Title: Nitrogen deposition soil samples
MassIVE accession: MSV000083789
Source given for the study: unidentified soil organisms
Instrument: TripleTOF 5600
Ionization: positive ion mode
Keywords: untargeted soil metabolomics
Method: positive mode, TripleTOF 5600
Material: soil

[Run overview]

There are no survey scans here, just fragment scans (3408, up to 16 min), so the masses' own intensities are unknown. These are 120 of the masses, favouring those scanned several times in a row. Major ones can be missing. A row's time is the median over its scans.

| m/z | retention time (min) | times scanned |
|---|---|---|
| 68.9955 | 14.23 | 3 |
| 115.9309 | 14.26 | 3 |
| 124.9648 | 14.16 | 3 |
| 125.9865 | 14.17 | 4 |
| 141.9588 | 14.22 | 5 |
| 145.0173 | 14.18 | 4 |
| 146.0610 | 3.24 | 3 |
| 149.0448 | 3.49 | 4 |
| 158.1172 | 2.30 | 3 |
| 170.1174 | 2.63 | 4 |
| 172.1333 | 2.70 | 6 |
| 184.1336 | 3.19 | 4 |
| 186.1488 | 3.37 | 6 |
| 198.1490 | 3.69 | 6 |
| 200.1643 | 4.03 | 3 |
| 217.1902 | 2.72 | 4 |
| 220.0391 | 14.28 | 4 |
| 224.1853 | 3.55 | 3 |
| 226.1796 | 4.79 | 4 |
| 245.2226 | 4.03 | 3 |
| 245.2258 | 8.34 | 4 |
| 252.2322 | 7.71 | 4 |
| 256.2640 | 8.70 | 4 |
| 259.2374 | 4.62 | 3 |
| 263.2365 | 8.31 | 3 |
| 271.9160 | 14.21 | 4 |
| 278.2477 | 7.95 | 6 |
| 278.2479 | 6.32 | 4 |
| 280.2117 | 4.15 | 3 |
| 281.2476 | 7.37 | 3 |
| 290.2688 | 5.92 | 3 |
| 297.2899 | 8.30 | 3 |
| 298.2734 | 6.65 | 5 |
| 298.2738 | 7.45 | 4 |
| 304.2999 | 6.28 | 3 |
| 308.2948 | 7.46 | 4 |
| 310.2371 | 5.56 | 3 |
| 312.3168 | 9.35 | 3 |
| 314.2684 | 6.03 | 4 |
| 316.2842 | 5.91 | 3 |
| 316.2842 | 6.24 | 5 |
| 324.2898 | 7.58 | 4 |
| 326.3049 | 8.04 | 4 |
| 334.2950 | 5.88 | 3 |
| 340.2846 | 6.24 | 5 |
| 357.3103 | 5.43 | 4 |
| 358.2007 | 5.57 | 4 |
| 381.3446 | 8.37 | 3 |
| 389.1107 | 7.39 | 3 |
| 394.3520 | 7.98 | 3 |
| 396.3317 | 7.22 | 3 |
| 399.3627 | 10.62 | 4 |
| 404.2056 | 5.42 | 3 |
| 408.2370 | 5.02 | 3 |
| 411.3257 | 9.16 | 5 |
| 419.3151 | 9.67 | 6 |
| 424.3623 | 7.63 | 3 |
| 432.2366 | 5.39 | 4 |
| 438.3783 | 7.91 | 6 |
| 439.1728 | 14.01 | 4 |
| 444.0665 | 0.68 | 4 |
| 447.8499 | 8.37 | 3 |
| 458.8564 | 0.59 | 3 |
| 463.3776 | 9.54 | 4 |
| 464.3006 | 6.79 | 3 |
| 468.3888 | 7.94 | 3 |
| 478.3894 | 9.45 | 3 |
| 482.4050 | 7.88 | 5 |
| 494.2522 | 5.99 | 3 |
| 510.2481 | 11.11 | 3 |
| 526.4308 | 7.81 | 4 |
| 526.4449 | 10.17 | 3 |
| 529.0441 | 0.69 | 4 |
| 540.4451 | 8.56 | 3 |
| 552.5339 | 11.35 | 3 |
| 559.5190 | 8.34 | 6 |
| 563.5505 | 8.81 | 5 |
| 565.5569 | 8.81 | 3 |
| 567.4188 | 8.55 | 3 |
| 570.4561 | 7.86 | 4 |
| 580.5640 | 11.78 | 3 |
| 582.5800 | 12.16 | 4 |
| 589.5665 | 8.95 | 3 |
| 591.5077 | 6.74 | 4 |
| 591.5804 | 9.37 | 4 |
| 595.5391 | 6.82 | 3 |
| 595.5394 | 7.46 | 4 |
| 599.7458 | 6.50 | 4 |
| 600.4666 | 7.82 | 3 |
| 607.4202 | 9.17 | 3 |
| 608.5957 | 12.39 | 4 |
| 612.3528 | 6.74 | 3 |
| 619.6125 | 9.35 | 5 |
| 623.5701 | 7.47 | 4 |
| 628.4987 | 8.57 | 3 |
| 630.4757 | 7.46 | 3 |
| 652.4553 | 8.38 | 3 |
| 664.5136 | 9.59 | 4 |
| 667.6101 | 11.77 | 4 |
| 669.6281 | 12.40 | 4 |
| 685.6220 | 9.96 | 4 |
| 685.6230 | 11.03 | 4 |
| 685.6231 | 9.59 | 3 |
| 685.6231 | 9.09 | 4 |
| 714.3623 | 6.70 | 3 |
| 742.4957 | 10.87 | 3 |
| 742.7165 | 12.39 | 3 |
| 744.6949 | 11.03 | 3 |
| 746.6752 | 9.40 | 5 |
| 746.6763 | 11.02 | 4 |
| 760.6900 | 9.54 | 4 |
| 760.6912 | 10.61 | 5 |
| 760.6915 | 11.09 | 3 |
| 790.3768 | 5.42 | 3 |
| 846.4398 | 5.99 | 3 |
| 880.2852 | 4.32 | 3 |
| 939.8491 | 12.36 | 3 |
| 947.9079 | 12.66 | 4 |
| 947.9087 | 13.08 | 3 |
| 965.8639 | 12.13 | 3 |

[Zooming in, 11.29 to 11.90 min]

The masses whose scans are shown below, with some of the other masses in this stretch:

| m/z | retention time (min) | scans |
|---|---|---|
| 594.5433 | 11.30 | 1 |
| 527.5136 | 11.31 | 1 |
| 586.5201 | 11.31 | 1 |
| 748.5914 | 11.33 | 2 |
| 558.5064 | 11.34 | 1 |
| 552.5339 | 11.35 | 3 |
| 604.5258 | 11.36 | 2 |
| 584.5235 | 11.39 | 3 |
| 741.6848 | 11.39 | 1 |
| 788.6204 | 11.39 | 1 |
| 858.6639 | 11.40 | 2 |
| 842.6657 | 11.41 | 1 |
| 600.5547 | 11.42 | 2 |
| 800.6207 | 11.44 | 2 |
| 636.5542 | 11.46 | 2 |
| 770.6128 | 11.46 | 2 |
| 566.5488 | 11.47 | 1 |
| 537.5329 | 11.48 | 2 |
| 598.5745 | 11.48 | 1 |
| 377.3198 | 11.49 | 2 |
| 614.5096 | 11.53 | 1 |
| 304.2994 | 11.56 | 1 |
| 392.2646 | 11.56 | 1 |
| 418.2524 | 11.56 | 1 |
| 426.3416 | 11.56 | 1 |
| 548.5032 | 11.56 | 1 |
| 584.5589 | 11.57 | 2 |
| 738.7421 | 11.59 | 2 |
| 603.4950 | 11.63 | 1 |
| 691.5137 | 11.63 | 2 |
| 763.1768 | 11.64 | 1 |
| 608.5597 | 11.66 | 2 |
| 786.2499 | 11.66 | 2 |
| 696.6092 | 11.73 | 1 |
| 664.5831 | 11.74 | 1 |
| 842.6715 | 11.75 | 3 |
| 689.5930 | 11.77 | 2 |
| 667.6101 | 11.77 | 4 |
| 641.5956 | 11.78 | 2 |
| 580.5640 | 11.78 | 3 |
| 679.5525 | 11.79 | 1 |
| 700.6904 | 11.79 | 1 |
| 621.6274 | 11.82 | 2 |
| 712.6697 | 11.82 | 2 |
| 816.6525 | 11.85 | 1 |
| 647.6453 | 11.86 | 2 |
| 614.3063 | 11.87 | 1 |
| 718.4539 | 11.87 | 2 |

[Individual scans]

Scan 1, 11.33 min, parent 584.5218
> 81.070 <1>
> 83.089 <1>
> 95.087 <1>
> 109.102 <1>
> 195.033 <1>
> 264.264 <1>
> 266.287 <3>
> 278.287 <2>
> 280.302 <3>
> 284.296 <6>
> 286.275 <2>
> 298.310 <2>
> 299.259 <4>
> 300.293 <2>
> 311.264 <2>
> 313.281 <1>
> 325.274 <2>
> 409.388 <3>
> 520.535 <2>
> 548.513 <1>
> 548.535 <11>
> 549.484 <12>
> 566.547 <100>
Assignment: The ion is C35H70NO5+. This scan alone may not settle the call. Much of the strong signal is not assigned to this ion.

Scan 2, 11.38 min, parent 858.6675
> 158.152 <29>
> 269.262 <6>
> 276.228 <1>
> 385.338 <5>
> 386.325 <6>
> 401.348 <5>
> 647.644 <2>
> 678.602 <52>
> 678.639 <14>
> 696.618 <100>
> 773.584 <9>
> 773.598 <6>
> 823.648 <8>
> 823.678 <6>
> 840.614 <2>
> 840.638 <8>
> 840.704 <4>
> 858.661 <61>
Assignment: Probably HexCer 42:2;O5, C48H91NO11, as [M+H]+. This scan alone may not settle the call. Confidence 0.73.
Fragment ions:
  858.661 C48H92NO11+ (precursor)
  773.598 C47H81O8+
  696.618 C42H82NO6+
  678.639 C43H84NO4+
  678.602 C42H80NO5+
  386.325 C22H44NO4+

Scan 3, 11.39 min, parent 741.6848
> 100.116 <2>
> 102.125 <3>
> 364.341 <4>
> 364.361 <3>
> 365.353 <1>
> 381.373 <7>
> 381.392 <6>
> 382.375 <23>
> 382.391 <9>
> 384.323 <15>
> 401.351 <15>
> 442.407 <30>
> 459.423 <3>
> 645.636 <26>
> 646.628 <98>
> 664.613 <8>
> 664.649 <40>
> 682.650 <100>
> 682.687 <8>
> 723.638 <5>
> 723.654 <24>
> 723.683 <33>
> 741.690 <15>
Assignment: Best ion formula, uncertain: C48H89N2O3+. Confidence 0.53.
Fragment ions:
  741.690 C48H89N2O3+ (precursor)
  723.654 C48H85NO3+•
  682.687 C47H88NO+ (loss of CHNO2)
  682.650 C46H84NO2+ (loss of C2H5NO)
  646.628 C46H80N+
  645.636 C47H81+
  442.407 C30H52NO+
  401.351 C26H45N2O+
  381.373 C25H49O2+

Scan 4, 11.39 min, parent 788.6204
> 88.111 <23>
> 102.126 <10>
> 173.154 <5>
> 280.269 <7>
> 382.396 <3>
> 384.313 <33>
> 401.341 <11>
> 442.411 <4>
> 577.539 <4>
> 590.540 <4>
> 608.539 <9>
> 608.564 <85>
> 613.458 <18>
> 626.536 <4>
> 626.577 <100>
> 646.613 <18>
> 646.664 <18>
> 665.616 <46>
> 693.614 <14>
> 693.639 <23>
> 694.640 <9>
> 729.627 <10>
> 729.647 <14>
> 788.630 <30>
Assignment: Tentatively the lipid HexCer 38:1;O4 (C44H85NO10, [M+H]+). Confidence 0.53.
Fragment ions:
  788.630 C44H86NO10+ (precursor)
  729.627 C43H85O8+ (loss of CHNO2)
  646.613 C42H80NO3+
  626.577 C38H76NO5+
  626.536 C37H72NO6+
  613.458 C34H63NO8+•
  608.564 C38H74NO4+
  608.539 C41H70NO2+
  590.540 C34H72NO6+
  577.539 C41H69O+
  401.341 C27H45O2+
  384.313 C22H42NO4+
  173.154 C10H21O2+

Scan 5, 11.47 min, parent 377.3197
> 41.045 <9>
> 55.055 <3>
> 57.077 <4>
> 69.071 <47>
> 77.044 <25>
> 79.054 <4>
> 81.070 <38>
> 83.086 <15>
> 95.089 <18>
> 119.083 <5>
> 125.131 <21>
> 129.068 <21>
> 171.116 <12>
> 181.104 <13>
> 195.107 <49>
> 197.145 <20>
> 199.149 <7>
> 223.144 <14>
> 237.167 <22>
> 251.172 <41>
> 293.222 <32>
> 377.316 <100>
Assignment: Low-mass fragments fit 83.086 C6H11+, 81.070 C6H9+, 79.054 C6H7+, 69.071 C5H9+, 55.055 C4H7+.

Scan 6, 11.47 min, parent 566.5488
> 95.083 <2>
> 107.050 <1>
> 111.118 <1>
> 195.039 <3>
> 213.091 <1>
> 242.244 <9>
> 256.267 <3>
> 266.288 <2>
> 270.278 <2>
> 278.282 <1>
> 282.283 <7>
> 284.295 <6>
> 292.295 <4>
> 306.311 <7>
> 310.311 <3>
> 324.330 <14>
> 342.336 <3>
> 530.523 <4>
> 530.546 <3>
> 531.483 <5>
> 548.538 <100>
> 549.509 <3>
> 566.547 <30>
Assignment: Probably Cer 36:1;O2, C36H71NO3, as [M+H]+. This scan alone may not settle the call. Confidence 0.71.
Fragment ions:
  566.547 C36H72NO3+ (precursor)
  548.538 C36H70NO2+ (loss of H2O)
  284.295 C18H38NO+

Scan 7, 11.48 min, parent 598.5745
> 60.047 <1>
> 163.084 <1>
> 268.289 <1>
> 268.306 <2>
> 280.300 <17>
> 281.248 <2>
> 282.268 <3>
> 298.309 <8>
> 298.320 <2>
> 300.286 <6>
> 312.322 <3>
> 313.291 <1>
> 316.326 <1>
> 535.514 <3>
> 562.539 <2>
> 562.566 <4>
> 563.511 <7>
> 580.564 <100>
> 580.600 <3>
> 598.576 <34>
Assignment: Best ion formula, uncertain: C37H76NO4+. This scan alone may not settle the call. Confidence 0.89.
Fragment ions:
  598.576 C37H76NO4+ (precursor)
  580.564 C37H74NO3+ (loss of H2O)
  280.300 C19H38N+

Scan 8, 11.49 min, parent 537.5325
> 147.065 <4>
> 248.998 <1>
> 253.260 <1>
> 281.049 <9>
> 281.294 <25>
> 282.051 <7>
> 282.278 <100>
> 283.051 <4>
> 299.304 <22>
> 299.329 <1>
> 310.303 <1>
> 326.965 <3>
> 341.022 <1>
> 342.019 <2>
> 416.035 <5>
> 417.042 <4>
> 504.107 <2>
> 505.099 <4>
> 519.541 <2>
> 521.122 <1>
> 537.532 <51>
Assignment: [M+H]+ of C34H68N2O2; a weak lead is N-[2-(hexadecanoylamino)ethyl]hexadecanamide, CCCCCCCCCCCCCCCC(=O)NCCNC(=O)CCCCCCCCCCCCCCC or something close to it. This scan alone may not settle the call. Confidence 0.63.
Fragment ions:
  537.532 C34H69N2O2+ (precursor)
  282.278 C18H36NO+
  281.294 C18H37N2+

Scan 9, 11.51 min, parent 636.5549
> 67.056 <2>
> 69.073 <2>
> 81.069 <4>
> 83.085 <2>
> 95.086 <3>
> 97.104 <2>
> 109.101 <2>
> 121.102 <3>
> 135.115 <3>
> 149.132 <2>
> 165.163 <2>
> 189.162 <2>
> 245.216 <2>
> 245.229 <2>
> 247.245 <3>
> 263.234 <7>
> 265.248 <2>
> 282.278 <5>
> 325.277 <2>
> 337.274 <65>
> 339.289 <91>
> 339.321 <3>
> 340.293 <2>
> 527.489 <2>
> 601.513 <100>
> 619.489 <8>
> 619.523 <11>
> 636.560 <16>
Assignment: The ion is C39H74NO5+. Confidence 1.00. Class: Glycerolipids.
Fragment ions:
  636.560 C39H74NO5+ (precursor)
  339.289 C21H39O3+
  337.274 C21H37O3+
  282.278 C18H36NO+

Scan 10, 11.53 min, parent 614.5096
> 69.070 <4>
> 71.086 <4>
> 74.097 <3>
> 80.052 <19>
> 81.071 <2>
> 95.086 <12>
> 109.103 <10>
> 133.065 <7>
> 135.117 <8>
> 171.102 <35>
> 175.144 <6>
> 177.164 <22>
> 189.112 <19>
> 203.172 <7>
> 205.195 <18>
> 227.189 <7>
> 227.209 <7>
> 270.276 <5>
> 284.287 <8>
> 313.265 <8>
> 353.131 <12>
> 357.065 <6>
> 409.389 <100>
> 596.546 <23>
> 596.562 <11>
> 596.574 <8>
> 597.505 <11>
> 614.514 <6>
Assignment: Low-mass fragments fit 135.117 C10H15+, 95.086 C7H11+.

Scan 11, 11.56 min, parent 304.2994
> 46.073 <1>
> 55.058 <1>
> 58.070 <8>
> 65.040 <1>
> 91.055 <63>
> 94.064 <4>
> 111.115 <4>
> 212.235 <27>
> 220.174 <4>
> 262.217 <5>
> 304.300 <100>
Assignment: Best ion formula, uncertain: C21H38N+. May be an in-source fragment. Confidence 0.88.
Fragment ions:
  304.300 C21H38N+ (precursor)
  91.055 C7H7+

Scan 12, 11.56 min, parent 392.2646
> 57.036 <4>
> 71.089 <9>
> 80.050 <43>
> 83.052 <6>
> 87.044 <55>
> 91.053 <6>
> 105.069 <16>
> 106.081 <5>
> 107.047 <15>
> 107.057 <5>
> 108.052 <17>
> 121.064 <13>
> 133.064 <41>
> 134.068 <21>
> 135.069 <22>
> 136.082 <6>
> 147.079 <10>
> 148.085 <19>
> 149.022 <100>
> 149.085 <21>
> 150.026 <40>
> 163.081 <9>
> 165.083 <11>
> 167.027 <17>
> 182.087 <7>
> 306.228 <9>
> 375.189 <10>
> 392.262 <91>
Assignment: Low-mass fragments fit 87.044 C4H7O2+, 80.050 C5H6N+.

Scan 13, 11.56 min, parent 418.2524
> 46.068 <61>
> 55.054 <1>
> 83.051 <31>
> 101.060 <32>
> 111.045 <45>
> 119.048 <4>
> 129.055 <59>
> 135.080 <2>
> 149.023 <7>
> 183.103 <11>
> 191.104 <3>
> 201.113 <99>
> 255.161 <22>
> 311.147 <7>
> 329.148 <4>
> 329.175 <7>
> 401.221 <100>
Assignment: Low-mass fragments fit 129.055 C6H9O3+, 111.045 C6H7O2+.

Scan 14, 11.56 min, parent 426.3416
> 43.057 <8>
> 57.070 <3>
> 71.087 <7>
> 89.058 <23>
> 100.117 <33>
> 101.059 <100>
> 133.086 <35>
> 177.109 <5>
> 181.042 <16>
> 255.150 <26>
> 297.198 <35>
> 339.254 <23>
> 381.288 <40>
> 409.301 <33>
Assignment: Best ion formula, uncertain: C21H48NO7+. The call may need more than this one scan.

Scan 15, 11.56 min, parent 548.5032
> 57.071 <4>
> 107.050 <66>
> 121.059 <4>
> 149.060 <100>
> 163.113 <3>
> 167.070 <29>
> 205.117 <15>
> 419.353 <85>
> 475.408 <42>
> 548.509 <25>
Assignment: [M+NH4]+ of C35H62O3; probably Irganox 1076, CCCCCCCCCCCCCCCCCCOC(=O)CCc1cc(C(C)(C)C)c(O)c(C(C)(C)C)c1 or a near isomer. Confidence 0.73. Class: Fatty Acyls.
Fragment ions:
  548.509 C35H66NO3+ (precursor)
  419.353 C27H47O3+
  167.070 C9H11O3+
  149.060 C9H9O2+
  107.050 C7H7O+

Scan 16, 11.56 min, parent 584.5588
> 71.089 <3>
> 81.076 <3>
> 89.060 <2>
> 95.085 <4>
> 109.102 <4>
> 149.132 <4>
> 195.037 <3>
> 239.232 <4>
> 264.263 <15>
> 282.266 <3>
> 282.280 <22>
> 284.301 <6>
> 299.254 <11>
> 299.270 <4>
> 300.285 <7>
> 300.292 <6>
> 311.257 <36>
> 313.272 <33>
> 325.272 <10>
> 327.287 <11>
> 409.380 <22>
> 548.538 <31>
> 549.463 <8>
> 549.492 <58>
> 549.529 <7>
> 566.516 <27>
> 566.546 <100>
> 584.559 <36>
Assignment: The ion is C36H74NO4+. This scan alone may not settle the call.

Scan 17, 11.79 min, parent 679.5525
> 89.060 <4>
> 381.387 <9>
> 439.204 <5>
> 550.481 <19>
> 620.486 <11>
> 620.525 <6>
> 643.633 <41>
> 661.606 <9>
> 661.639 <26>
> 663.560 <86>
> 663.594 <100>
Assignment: Best ion formula, uncertain: C42H76KN2O2+. This ion alone may not settle the call.

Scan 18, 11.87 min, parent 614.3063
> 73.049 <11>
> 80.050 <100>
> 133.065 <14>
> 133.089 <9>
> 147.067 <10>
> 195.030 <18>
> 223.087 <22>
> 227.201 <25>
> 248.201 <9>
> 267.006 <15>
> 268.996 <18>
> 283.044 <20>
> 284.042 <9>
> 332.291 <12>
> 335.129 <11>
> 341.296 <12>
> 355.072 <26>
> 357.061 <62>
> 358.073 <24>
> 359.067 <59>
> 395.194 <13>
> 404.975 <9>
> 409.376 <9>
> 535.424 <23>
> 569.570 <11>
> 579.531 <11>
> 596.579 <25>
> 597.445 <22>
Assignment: Low-mass fragments fit 80.050 C5H6N+.

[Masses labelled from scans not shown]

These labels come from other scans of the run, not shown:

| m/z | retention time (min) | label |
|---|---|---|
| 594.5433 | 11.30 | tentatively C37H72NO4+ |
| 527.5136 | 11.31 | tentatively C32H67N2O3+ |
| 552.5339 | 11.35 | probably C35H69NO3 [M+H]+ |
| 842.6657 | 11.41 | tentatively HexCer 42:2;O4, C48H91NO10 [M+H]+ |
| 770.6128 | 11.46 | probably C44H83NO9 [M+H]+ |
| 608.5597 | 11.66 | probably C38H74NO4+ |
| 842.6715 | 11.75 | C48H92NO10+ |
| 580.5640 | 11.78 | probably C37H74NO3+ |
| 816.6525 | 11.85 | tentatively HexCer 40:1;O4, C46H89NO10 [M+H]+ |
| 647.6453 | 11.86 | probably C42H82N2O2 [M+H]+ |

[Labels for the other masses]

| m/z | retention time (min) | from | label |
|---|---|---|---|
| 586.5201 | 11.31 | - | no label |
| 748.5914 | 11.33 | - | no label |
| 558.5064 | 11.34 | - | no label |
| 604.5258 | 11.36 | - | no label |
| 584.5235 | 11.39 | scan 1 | probably C35H70NO5+ (the spectrum may be mixed) |
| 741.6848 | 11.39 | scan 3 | tentatively C48H89N2O3+ |
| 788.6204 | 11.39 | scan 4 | tentatively HexCer 38:1;O4, C44H85NO10 [M+H]+ |
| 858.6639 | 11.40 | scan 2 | likely HexCer 42:2;O5, C48H91NO11 [M+H]+ |
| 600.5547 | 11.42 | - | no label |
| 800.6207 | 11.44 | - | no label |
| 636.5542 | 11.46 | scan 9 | C39H74NO5+ |
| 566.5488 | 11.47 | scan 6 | likely Cer 36:1;O2, C36H71NO3 [M+H]+ |
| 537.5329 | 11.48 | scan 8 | tentatively N-[2-(hexadecanoylamino)ethyl]hexadecanamide or an isomer, C34H68N2O2 [M+H]+, usually a lab contaminant |
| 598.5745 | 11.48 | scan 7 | tentatively C37H76NO4+ |
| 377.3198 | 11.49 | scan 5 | no label |
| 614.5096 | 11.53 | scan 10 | no label |
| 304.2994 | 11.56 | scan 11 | tentatively C21H38N+ |
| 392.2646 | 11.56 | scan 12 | no label |
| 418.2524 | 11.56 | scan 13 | no label |
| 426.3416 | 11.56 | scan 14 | tentatively C21H48NO7+ |
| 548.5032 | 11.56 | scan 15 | likely Irganox 1076 or an isomer, C35H62O3 [M+NH4]+, usually a lab contaminant |
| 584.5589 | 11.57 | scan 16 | probably C36H74NO4+ |
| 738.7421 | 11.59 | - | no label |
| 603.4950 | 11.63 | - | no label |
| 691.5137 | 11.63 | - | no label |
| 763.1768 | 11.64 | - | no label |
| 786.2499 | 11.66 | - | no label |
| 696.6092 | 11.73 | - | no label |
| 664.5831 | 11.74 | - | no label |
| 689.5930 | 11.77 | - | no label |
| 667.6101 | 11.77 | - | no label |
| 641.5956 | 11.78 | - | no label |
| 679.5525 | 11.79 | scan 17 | tentatively C42H76KN2O2+ |
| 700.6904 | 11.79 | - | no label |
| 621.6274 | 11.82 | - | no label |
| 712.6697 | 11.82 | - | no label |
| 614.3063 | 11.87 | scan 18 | no label |
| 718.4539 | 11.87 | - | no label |